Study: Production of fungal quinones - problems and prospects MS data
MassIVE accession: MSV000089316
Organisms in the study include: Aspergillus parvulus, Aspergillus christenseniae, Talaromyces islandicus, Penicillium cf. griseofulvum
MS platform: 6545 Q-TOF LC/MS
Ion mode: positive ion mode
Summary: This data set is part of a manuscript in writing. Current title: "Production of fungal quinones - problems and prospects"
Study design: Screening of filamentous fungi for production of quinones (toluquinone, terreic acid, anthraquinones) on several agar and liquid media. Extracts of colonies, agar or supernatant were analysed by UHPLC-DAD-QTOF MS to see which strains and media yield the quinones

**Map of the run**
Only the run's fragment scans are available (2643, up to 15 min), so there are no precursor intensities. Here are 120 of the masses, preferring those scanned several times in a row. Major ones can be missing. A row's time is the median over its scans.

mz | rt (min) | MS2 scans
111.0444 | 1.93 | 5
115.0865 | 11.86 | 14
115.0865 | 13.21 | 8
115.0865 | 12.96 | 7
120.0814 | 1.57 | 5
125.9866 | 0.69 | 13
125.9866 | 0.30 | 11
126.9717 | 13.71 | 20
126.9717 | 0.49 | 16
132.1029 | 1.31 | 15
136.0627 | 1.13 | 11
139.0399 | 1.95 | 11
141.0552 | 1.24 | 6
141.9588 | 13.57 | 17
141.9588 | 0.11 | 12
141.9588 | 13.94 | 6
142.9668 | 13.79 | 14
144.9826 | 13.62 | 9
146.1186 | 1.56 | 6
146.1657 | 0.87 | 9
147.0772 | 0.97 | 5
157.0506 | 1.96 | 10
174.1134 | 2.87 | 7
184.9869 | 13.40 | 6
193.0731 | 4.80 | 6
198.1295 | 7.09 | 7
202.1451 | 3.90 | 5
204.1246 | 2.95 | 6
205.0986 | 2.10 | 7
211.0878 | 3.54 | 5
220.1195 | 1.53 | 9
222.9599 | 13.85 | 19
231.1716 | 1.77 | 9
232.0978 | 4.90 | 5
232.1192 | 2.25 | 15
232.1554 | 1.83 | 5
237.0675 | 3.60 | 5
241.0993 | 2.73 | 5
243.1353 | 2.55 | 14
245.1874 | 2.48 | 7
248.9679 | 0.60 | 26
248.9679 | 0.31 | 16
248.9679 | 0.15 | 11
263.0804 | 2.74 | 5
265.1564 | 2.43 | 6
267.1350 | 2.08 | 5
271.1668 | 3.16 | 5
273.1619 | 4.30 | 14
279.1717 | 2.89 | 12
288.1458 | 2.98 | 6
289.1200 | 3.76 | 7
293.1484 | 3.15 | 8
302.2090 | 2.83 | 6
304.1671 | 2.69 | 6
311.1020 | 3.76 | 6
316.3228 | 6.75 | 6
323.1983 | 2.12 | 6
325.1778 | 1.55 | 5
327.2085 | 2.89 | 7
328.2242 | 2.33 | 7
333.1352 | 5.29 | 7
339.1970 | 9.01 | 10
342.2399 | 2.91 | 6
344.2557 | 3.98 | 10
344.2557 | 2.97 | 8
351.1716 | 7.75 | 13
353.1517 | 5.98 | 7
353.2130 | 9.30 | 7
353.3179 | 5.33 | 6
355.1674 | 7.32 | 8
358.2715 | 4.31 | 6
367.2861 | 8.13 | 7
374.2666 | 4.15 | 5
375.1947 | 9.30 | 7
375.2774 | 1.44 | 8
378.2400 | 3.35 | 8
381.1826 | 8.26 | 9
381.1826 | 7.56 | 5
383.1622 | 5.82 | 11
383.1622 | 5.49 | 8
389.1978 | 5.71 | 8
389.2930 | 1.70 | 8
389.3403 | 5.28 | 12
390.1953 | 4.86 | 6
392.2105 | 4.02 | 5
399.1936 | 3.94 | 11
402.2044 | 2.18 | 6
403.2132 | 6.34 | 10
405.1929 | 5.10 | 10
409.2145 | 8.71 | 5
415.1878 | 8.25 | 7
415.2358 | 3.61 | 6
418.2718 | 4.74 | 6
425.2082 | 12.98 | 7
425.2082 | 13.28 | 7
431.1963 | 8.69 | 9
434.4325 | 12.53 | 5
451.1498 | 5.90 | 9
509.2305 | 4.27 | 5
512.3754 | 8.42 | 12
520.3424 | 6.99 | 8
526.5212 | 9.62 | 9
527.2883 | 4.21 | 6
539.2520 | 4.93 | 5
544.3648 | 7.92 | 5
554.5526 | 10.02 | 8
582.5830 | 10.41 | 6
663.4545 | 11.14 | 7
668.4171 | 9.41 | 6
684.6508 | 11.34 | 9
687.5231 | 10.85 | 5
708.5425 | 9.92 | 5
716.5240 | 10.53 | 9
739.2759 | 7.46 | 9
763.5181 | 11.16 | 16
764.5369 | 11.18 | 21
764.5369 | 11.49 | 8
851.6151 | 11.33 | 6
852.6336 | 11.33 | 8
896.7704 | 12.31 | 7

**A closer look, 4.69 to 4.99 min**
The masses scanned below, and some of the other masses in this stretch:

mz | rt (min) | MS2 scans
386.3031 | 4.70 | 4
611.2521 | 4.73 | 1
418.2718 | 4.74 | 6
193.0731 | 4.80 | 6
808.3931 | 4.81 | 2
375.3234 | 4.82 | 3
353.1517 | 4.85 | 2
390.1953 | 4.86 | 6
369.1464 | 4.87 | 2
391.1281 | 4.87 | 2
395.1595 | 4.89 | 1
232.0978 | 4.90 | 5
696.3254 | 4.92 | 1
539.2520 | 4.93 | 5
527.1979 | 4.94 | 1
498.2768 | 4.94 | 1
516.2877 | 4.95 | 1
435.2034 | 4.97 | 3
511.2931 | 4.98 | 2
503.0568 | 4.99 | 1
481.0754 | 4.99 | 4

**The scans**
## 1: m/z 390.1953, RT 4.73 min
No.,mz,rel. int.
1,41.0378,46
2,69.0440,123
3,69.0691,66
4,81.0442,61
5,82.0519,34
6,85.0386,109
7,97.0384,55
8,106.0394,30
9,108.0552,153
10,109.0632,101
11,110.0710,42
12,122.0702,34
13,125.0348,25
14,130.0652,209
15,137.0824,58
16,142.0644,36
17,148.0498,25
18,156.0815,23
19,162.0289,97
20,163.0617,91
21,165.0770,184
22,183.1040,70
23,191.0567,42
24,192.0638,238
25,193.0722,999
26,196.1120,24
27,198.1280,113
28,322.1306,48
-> Roquefortine C, C22H23N5O2, [M+H]+, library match (level 2). SMILES C=CC(C)(C)C12CC3C(=O)NC(=Cc4cnc[nH]4)C(=O)N3C1Nc1ccccc12 Could also be C=CC(C)(C)C12Cc3c(O)nc(Cc4c[nH]cn4)c(=O)n3C1Nc1ccccc12.
Annotated peaks: m/z 322.1306 C17H16N5O2+ (C5H8 lost); m/z 198.1280 C14H16N+; m/z 196.1120 C14H14N+; m/z 193.0722 C8H9N4O2+; m/z 192.0638 C8H8N4O2+•; m/z 191.0567 C8H7N4O2+; m/z 165.0770 C7H9N4O+; m/z 163.0617 C7H7N4O+; m/z 162.0289 C7H4N3O2+; m/z 156.0815 C11H10N+; m/z 148.0498 C7H6N3O+; m/z 142.0644 C10H8N+; m/z 137.0824 C6H9N4+; m/z 130.0652 C9H8N+; m/z 125.0348 C5H5N2O2+; m/z 122.0702 C6H8N3+; m/z 110.0710 C5H8N3+; m/z 109.0632 C5H7N3+•; m/z 108.0552 C5H6N3+; m/z 106.0394 C5H4N3+; m/z 97.0384 C4H5N2O+; m/z 85.0386 C3H5N2O+; m/z 81.0442 C4H5N2+; m/z 69.0691 C5H9+; m/z 69.0440 C3H5N2+

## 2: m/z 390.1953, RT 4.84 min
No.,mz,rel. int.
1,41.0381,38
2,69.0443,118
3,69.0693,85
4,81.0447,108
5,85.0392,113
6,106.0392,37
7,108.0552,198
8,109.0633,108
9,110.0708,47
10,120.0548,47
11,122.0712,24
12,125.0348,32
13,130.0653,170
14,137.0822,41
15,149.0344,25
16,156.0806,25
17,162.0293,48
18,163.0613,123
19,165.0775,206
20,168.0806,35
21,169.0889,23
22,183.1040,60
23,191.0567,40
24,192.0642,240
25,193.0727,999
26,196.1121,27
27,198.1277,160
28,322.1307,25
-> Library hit: Roquefortine C; C22H23N5O2; [M+H]+; C=CC(C)(C)C12CC3C(=O)NC(=Cc4cnc[nH]4)C(=O)N3C1Nc1ccccc12. Ambiguous: C=CC(C)(C)C12Cc3c(O)nc(Cc4c[nH]cn4)c(=O)n3C1Nc1ccccc12 fits too.
Annotated peaks: m/z 322.1307 C17H16N5O2+ (C5H8 lost); m/z 198.1277 C14H16N+; m/z 196.1121 C14H14N+; m/z 193.0727 C8H9N4O2+; m/z 192.0642 C8H8N4O2+•; m/z 191.0567 C8H7N4O2+; m/z 165.0775 C7H9N4O+; m/z 163.0613 C7H7N4O+; m/z 162.0293 C7H4N3O2+; m/z 156.0806 C11H10N+; m/z 149.0344 C7H5N2O2+; m/z 137.0822 C6H9N4+; m/z 130.0653 C9H8N+; m/z 125.0348 C5H5N2O2+; m/z 122.0712 C6H8N3+; m/z 120.0548 C6H6N3+; m/z 110.0708 C5H8N3+; m/z 108.0552 C5H6N3+; m/z 106.0392 C5H4N3+; m/z 85.0392 C3H5N2O+; m/z 81.0447 C4H5N2+; m/z 69.0693 C5H9+; m/z 69.0443 C3H5N2+

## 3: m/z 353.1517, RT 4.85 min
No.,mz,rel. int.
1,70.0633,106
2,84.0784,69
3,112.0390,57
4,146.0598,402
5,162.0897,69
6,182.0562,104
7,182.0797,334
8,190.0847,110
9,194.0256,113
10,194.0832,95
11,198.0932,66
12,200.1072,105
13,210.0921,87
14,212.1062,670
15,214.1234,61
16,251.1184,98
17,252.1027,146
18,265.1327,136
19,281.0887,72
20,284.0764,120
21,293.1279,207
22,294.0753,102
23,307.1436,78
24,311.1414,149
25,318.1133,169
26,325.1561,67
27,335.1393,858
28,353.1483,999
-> C20H21N2O4+; most likely C20H20N2O4 as [M+H]+. No structure assigned.
Structure candidates for C20H20N2O4 [M+H]+, most likely first: CC(=O)C1=C(O)C2C3C4C(=O)Nc5cccc(c54)CC3C(C)(C)N2C1=O (in silico), p=10%; CC(=O)C1=C(O)C2C3c4c[nH]c5cc(O)cc(c45)CC3C(C)(C)N2C1=O (in silico), p=7%; other, p=83%
Annotated peaks: m/z 353.1483 C20H21N2O4+ (precursor); m/z 335.1393 C20H19N2O3+ (H2O lost); m/z 325.1561 C19H21N2O3+ (CO lost); m/z 318.1133 C20H16NO3+ (H2O + NH3 lost); m/z 307.1436 C19H19N2O2+ (CH2O2 lost); m/z 294.0753 C17H12NO4+ (C3H9N lost); m/z 293.1279 C18H17N2O2+ (C2H4O2 lost); m/z 284.0764 C15H12N2O4+•; m/z 265.1327 C17H17N2O+ (C3H4O3 lost); m/z 252.1027 C16H14NO2+; m/z 251.1184 C16H15N2O+; m/z 214.1234 C14H16NO+; m/z 212.1062 C14H14NO+; m/z 210.0921 C14H12NO+; m/z 200.1072 C13H14NO+; m/z 194.0832 C13H10N2+•; m/z 190.0847 C11H12NO2+; m/z 182.0797 C9H12NO3+; m/z 182.0562 C9H10O4+•; m/z 162.0897 C10H12NO+; m/z 146.0598 C9H8NO+; m/z 112.0390 C5H6NO2+

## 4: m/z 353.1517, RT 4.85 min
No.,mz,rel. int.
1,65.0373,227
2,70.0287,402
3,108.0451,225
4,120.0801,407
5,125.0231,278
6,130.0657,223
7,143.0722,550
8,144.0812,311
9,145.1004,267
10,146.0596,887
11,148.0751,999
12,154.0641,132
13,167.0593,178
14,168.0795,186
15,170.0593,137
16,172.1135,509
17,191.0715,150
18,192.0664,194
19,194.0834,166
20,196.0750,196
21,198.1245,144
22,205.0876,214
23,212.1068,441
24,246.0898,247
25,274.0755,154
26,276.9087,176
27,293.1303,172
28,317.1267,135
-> C20H21N2O4+; most likely C20H20N2O4 as [M+H]+. No structure assigned. A better scan would help confirm this.
Annotated peaks: m/z 317.1267 C20H17N2O2+ (2 H2O lost); m/z 246.0898 C17H12NO+; m/z 212.1068 C14H14NO+; m/z 205.0876 C15H11N+•; m/z 196.0750 C13H10NO+; m/z 194.0834 C13H10N2+•; m/z 192.0664 C13H8N2+•; m/z 191.0715 C14H9N+•; m/z 170.0593 C11H8NO+; m/z 168.0795 C12H10N+; m/z 167.0593 C11H7N2+; m/z 154.0641 C11H8N+; m/z 148.0751 C9H10NO+; m/z 146.0596 C9H8NO+; m/z 145.1004 C11H13+; m/z 144.0812 C10H10N+; m/z 143.0722 C10H9N+•; m/z 130.0657 C9H8N+; m/z 125.0231 C6H5O3+; m/z 120.0801 C8H10N+; m/z 108.0451 C6H6NO+; m/z 70.0287 C3H4NO+; m/z 65.0373 C5H5+

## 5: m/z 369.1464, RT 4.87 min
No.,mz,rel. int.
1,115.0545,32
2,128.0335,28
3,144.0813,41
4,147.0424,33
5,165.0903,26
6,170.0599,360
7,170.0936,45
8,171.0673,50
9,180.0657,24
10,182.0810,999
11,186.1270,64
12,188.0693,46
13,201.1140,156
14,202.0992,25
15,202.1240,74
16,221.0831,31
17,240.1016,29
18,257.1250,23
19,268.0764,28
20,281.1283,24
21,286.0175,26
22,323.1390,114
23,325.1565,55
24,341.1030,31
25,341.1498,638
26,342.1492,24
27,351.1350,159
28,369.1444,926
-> C20H21N2O5+; most likely C20H20N2O5 as [M+H]+. No structure assigned.
Annotated peaks: m/z 369.1444 C20H21N2O5+ (precursor); m/z 351.1350 C20H19N2O4+ (H2O lost); m/z 341.1498 C19H21N2O4+ (CO lost); m/z 323.1390 C19H19N2O3+ (CH2O2 lost); m/z 201.1140 C13H15NO+•; m/z 188.0693 C11H10NO2+; m/z 186.1270 C13H16N+; m/z 182.0810 C9H12NO3+; m/z 170.0599 C11H8NO+; m/z 144.0813 C10H10N+

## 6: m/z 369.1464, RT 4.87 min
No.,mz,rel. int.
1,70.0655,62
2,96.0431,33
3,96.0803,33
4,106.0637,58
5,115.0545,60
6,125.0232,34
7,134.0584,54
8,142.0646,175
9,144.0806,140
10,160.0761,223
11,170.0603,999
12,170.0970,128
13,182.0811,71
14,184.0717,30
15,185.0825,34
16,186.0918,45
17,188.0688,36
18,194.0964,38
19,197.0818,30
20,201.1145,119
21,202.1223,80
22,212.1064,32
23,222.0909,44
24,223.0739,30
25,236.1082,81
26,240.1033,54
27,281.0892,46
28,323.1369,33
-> C20H21N2O5+; most likely C20H20N2O5 as [M+H]+. No structure assigned.
Annotated peaks: m/z 281.0892 C16H13N2O3+ (C4H8O2 lost); m/z 222.0909 C15H12NO+; m/z 202.1223 C13H16NO+; m/z 201.1145 C13H15NO+•; m/z 186.0918 C12H12NO+; m/z 182.0811 C9H12NO3+; m/z 170.0970 C12H12N+; m/z 170.0603 C11H8NO+; m/z 160.0761 C10H10NO+; m/z 144.0806 C10H10N+; m/z 142.0646 C10H8N+; m/z 115.0545 C9H7+; m/z 106.0637 C7H8N+; m/z 70.0655 C4H8N+

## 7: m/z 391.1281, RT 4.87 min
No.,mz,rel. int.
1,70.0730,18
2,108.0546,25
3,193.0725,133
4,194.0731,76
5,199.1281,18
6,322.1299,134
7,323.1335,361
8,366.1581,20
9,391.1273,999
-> Elutes with scan 5, and together they fit one molecule, C20H20N2O5, as [M+H]+ there and [M+Na]+ here. So this ion is probably C20H20N2NaO5+.
Annotated peaks: m/z 391.1273 C20H20N2NaO5+ (precursor); m/z 194.0731 C14H10O+•; m/z 193.0725 C11H10N2Na+

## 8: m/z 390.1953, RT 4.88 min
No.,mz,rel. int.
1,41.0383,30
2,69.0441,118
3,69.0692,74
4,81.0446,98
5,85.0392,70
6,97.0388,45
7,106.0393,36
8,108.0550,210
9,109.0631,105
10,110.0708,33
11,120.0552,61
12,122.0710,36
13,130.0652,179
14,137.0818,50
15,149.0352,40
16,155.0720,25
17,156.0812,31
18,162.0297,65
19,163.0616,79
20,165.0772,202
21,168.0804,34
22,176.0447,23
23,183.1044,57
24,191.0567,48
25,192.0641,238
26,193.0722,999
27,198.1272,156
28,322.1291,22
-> [M+H]+, C22H23N5O2, C=CC(C)(C)C12CC3C(=O)NC(=Cc4cnc[nH]4)C(=O)N3C1Nc1ccccc12, Roquefortine C [level 2] The isomer C=CC(C)(C)C12Cc3c(O)nc(Cc4c[nH]cn4)c(=O)n3C1Nc1ccccc12 fits about as well.
Annotated peaks: m/z 322.1291 C17H16N5O2+ (C5H8 lost); m/z 198.1272 C14H16N+; m/z 193.0722 C8H9N4O2+; m/z 192.0641 C8H8N4O2+•; m/z 191.0567 C8H7N4O2+; m/z 176.0447 C8H6N3O2+; m/z 165.0772 C7H9N4O+; m/z 163.0616 C7H7N4O+; m/z 162.0297 C7H4N3O2+; m/z 156.0812 C11H10N+; m/z 149.0352 C7H5N2O2+; m/z 137.0818 C6H9N4+; m/z 130.0652 C9H8N+; m/z 122.0710 C6H8N3+; m/z 120.0552 C6H6N3+; m/z 110.0708 C5H8N3+; m/z 109.0631 C5H7N3+•; m/z 108.0550 C5H6N3+; m/z 106.0393 C5H4N3+; m/z 97.0388 C4H5N2O+; m/z 85.0392 C3H5N2O+; m/z 81.0446 C4H5N2+; m/z 69.0692 C5H9+; m/z 69.0441 C3H5N2+

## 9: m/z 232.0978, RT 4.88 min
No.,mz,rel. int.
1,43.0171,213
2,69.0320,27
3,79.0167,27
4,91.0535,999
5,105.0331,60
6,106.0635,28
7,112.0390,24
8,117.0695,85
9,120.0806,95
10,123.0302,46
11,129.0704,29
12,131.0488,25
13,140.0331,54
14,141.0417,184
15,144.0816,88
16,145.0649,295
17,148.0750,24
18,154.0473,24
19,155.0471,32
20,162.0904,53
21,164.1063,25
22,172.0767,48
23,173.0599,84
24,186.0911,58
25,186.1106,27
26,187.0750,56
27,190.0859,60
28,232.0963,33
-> C13H14NO3+; most likely C13H13NO3 as [M+H]+. No structure assigned.
Structure candidates for C13H13NO3 [M+H]+, most likely first: 3-acetyl-3-benzylpyrrolidine-2,5-dione, CC(=O)C1(Cc2ccccc2)CC(=O)NC1=O, p=23%; 3-acetyl-5-benzyl-5-hydroxy-1H-pyrrol-2-one, CC(=O)C1=CC(O)(Cc2ccccc2)NC1=O, p=6%; CC(=O)C1=C(O)C(=O)NC1Cc1ccccc1 (in silico), p=3%; other, p=68%
Annotated peaks: m/z 232.0963 C13H14NO3+ (precursor); m/z 190.0859 C11H12NO2+ (C2H2O lost); m/z 187.0750 C12H11O2+ (CH3NO lost); m/z 186.0911 C12H12NO+ (CH2O2 lost); m/z 173.0599 C11H9O2+ (C2H5NO lost); m/z 162.0904 C10H12NO+ (C3H2O2 lost); m/z 145.0649 C10H9O+ (C3H5NO2 lost); m/z 141.0417 C6H7NO3+•; m/z 140.0331 C6H6NO3+ (C7H8 lost); m/z 120.0806 C8H10N+; m/z 117.0695 C9H9+; m/z 105.0331 C7H5O+; m/z 91.0535 C7H7+; m/z 43.0171 C2H3O+

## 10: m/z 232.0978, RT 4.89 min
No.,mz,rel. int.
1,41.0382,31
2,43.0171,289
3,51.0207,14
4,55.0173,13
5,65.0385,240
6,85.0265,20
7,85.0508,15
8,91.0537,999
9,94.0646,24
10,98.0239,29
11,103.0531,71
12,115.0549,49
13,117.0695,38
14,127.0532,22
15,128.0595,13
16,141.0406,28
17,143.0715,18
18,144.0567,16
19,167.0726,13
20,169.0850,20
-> Tentative composition C13H14NO3+.
Annotated peaks: m/z 115.0549 C9H7+; m/z 103.0531 C8H7+; m/z 91.0537 C7H7+; m/z 65.0385 C5H5+; m/z 43.0171 C2H3O+

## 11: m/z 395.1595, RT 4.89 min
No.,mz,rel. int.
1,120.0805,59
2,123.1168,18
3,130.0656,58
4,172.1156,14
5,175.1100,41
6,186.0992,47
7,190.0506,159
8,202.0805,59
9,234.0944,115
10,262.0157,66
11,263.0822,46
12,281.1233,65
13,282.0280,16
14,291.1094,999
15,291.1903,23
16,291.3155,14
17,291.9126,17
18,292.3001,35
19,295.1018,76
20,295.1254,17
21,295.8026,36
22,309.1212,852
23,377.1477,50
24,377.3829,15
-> Candidate ion formulas, none certain: C20H22F3N2O3+ 0.22. Fragments with one fitting formula: 130.0656 C9H8N+, 120.0805 C8H10N+.

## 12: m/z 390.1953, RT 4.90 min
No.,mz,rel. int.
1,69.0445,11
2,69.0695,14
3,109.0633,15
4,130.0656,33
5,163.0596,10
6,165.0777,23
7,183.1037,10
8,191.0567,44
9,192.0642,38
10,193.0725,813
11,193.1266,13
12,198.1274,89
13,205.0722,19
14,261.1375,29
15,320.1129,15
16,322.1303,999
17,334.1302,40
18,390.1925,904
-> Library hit: Roquefortine C; C22H23N5O2; [M+H]+; C1C2C(=O)NC(=Cc3cnc[nH]3)C(=O)N2C2Nc3ccccc3C12C(C)(C)C=C.
Annotated peaks: m/z 390.1925 C22H24N5O2+ (precursor); m/z 334.1302 C18H16N5O2+ (C4H8 lost); m/z 322.1303 C17H16N5O2+ (piece *C12CC3C(=O)NC(=Cc4cnc[nH]4)C(=O)N3C1Nc1ccccc12); m/z 320.1129 C17H14N5O2+ (piece *C12CC3C(=O)NC(=Cc4cnc[nH]4)C(=O)N3C1Nc1ccccc12); m/z 261.1375 C18H17N2+; m/z 205.0722 C9H9N4O2+; m/z 198.1274 C14H16N+; m/z 193.0725 C8H9N4O2+; m/z 191.0567 C8H7N4O2+; m/z 130.0656 C9H8N+

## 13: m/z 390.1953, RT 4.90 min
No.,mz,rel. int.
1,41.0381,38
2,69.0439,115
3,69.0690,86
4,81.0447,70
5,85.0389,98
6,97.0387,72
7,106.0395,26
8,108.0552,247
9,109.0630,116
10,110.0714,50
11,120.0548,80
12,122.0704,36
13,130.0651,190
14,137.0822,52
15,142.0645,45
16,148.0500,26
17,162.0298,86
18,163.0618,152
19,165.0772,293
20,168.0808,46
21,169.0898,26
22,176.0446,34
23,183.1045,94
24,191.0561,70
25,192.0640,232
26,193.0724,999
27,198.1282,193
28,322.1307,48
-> Level 2: Roquefortine C | C22H23N5O2 | [M+H]+ | C=CC(C)(C)C12CC3C(=O)NC(=Cc4cnc[nH]4)C(=O)N3C1Nc1ccccc12 Ambiguous: C=CC(C)(C)C12Cc3c(O)nc(Cc4c[nH]cn4)c(=O)n3C1Nc1ccccc12 fits too.
Annotated peaks: m/z 322.1307 C17H16N5O2+ (C5H8 lost); m/z 198.1282 C14H16N+; m/z 193.0724 C8H9N4O2+; m/z 192.0640 C8H8N4O2+•; m/z 191.0561 C8H7N4O2+; m/z 176.0446 C8H6N3O2+; m/z 165.0772 C7H9N4O+; m/z 163.0618 C7H7N4O+; m/z 162.0298 C7H4N3O2+; m/z 148.0500 C7H6N3O+; m/z 142.0645 C10H8N+; m/z 137.0822 C6H9N4+; m/z 130.0651 C9H8N+; m/z 122.0704 C6H8N3+; m/z 120.0548 C6H6N3+; m/z 110.0714 C5H8N3+; m/z 109.0630 C5H7N3+•; m/z 108.0552 C5H6N3+; m/z 106.0395 C5H4N3+; m/z 97.0387 C4H5N2O+; m/z 85.0389 C3H5N2O+; m/z 81.0447 C4H5N2+; m/z 69.0690 C5H9+; m/z 69.0439 C3H5N2+

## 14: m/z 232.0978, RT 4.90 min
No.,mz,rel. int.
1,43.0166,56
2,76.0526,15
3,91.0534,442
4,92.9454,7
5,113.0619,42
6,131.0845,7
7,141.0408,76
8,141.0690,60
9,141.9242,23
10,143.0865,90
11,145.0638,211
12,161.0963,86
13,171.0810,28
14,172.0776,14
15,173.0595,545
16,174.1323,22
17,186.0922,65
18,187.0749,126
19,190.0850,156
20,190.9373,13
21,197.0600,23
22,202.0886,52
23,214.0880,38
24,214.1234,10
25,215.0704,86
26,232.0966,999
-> C13H14NO3+; most likely C13H13NO3 as [M+H]+. No structure assigned.
Structure candidates for C13H13NO3 [M+H]+, most likely first: 3-acetyl-3-benzylpyrrolidine-2,5-dione, CC(=O)C1(Cc2ccccc2)CC(=O)NC1=O, p=23%; 3-acetyl-5-benzyl-5-hydroxy-1H-pyrrol-2-one, CC(=O)C1=CC(O)(Cc2ccccc2)NC1=O, p=6%; CC(=O)C1=C(O)C(=O)NC1Cc1ccccc1 (in silico), p=3%; other, p=68%
Annotated peaks: m/z 232.0966 C13H14NO3+ (precursor); m/z 215.0704 C13H11O3+ (NH3 lost); m/z 197.0600 C13H9O2+ (H2O + NH3 lost); m/z 190.0850 C11H12NO2+ (C2H2O lost); m/z 187.0749 C12H11O2+ (CH3NO lost); m/z 186.0922 C12H12NO+ (CH2O2 lost); m/z 173.0595 C11H9O2+ (C2H5NO lost); m/z 171.0810 C12H11O+ (CH3NO2 lost); m/z 161.0963 C11H13O+ (C2HNO2 lost); m/z 145.0638 C10H9O+ (C3H5NO2 lost); m/z 141.0690 C11H9+ (C2H5NO3 lost); m/z 141.0408 C6H7NO3+•; m/z 91.0534 C7H7+; m/z 43.0166 C2H3O+

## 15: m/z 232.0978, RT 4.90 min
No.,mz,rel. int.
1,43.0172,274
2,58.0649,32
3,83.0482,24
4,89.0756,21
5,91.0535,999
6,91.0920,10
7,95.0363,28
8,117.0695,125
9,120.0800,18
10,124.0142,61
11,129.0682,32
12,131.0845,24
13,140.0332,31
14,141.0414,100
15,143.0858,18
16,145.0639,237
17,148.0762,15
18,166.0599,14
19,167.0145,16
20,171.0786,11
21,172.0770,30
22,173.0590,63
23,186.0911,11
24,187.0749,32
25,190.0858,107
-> C13H14NO3+; most likely C13H13NO3 as [M+H]+. No structure assigned.
Structure candidates for C13H13NO3 [M+H]+, most likely first: 3-acetyl-3-benzylpyrrolidine-2,5-dione, CC(=O)C1(Cc2ccccc2)CC(=O)NC1=O, p=23%; 3-acetyl-5-benzyl-5-hydroxy-1H-pyrrol-2-one, CC(=O)C1=CC(O)(Cc2ccccc2)NC1=O, p=6%; CC(=O)C1=C(O)C(=O)NC1Cc1ccccc1 (in silico), p=3%; other, p=68%
Annotated peaks: m/z 190.0858 C11H12NO2+ (C2H2O lost); m/z 173.0590 C11H9O2+ (C2H5NO lost); m/z 145.0639 C10H9O+ (C3H5NO2 lost); m/z 117.0695 C9H9+; m/z 91.0535 C7H7+; m/z 43.0172 C2H3O+

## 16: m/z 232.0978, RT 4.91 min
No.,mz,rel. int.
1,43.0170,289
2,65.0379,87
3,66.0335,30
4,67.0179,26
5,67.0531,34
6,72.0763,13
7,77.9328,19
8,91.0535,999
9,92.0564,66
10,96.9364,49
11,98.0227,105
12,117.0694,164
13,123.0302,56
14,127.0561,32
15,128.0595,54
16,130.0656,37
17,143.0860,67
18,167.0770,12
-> Tentative composition C13H14NO3+.
Annotated peaks: m/z 143.0860 C11H11+ (C2H3NO3 lost); m/z 117.0694 C9H9+; m/z 98.0227 C4H4NO2+; m/z 91.0535 C7H7+; m/z 65.0379 C5H5+; m/z 43.0170 C2H3O+

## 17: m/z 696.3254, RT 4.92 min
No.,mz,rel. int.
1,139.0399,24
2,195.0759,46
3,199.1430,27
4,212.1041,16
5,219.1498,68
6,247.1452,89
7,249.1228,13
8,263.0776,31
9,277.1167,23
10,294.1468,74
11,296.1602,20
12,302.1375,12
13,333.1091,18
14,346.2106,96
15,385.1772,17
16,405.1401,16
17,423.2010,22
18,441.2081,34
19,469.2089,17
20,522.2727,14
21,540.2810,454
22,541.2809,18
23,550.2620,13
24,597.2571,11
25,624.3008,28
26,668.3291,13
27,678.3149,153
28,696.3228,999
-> Formula C38H44F3N3O6 ([M+H]+), rings plus double bonds: 17. No structure assigned.
Annotated peaks: m/z 696.3228 C38H45F3N3O6+ (precursor); m/z 678.3149 C38H43F3N3O5+ (H2O lost); m/z 423.2010 C26H26F3N2+; m/z 263.0776 C14H10F3N2+; m/z 247.1452 C11H20FN2O3+; m/z 199.1430 C10H19N2O2+; m/z 139.0399 C4H8FO4+

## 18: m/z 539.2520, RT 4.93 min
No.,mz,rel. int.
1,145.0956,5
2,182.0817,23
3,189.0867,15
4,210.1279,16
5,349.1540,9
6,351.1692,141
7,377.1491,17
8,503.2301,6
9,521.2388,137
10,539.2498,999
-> Candidate ion formulas, none certain: C28H35N4O7+ 0.17. Mass differences fit H2O to 521.2388.

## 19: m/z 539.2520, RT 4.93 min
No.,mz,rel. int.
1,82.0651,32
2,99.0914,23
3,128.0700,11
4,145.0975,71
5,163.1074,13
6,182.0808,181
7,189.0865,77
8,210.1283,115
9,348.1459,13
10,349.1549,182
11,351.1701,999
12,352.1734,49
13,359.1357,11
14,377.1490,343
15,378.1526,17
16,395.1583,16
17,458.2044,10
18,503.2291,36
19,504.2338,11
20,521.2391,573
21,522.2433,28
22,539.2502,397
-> Candidate ion formulas, none certain: C28H35N4O7+ 0.17. Mass differences fit H2O to 521.2391.

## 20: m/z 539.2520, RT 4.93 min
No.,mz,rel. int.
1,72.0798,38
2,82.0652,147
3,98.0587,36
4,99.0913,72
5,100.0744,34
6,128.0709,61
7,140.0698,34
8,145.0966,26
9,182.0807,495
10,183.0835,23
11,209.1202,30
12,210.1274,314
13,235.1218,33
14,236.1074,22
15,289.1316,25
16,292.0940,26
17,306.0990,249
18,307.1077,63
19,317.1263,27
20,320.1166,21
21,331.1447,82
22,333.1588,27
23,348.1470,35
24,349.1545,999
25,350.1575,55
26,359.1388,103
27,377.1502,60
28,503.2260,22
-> Fragments with one fitting formula: 128.0709 C6H10NO2+, 99.0913 C5H11N2+, 82.0652 C5H8N+.

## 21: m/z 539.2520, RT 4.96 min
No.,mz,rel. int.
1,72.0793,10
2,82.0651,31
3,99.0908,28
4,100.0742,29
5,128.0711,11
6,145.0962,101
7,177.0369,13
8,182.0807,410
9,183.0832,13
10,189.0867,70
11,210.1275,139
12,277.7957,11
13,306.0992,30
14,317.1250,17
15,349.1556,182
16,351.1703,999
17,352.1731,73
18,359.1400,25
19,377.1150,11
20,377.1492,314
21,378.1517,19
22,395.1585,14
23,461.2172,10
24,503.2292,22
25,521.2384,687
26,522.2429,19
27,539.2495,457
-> Candidate ion formulas, none certain: C28H35N4O7+ 0.17. Mass differences fit H2O to 521.2384. Fragments with one fitting formula: 145.0962 C6H13N2O2+.

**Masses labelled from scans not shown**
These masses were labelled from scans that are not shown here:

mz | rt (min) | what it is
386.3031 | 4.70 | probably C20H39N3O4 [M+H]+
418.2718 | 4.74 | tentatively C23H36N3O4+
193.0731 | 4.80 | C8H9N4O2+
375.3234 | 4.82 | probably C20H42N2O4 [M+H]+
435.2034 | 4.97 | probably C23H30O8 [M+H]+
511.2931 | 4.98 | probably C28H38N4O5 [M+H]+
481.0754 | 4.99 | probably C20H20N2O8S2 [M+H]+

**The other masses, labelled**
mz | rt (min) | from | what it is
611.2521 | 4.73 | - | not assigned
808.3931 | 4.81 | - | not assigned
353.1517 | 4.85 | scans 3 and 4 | probably C20H20N2O4 [M+H]+
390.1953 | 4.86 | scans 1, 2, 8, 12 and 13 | putatively Roquefortine C or an isomer, C22H23N5O2 [M+H]+
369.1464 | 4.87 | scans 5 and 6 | probably C20H20N2O5 [M+H]+
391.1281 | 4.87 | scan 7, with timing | probably [M+Na]+ of the molecule that gives 369.1464 (C20H20N2O5)
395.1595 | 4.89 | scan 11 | not assigned
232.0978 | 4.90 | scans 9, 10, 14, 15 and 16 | probably C13H13NO3 [M+H]+
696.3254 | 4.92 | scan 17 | probably C38H44F3N3O6 [M+H]+
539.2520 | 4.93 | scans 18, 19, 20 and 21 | not assigned
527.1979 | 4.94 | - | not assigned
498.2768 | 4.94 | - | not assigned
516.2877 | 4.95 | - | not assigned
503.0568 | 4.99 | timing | probably [M+Na]+ of the molecule that gives 481.0754 (C20H20N2O8S2)

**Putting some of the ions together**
- At 4.87 min, 2 masses probably come from one molecule, C20H20N2O5: 369.1464 [M+H]+ and 391.1281 [M+Na]+.
- At 4.99 min, 2 masses probably come from one molecule, C20H20N2O8S2: 481.0754 [M+H]+ and 503.0568 [M+Na]+.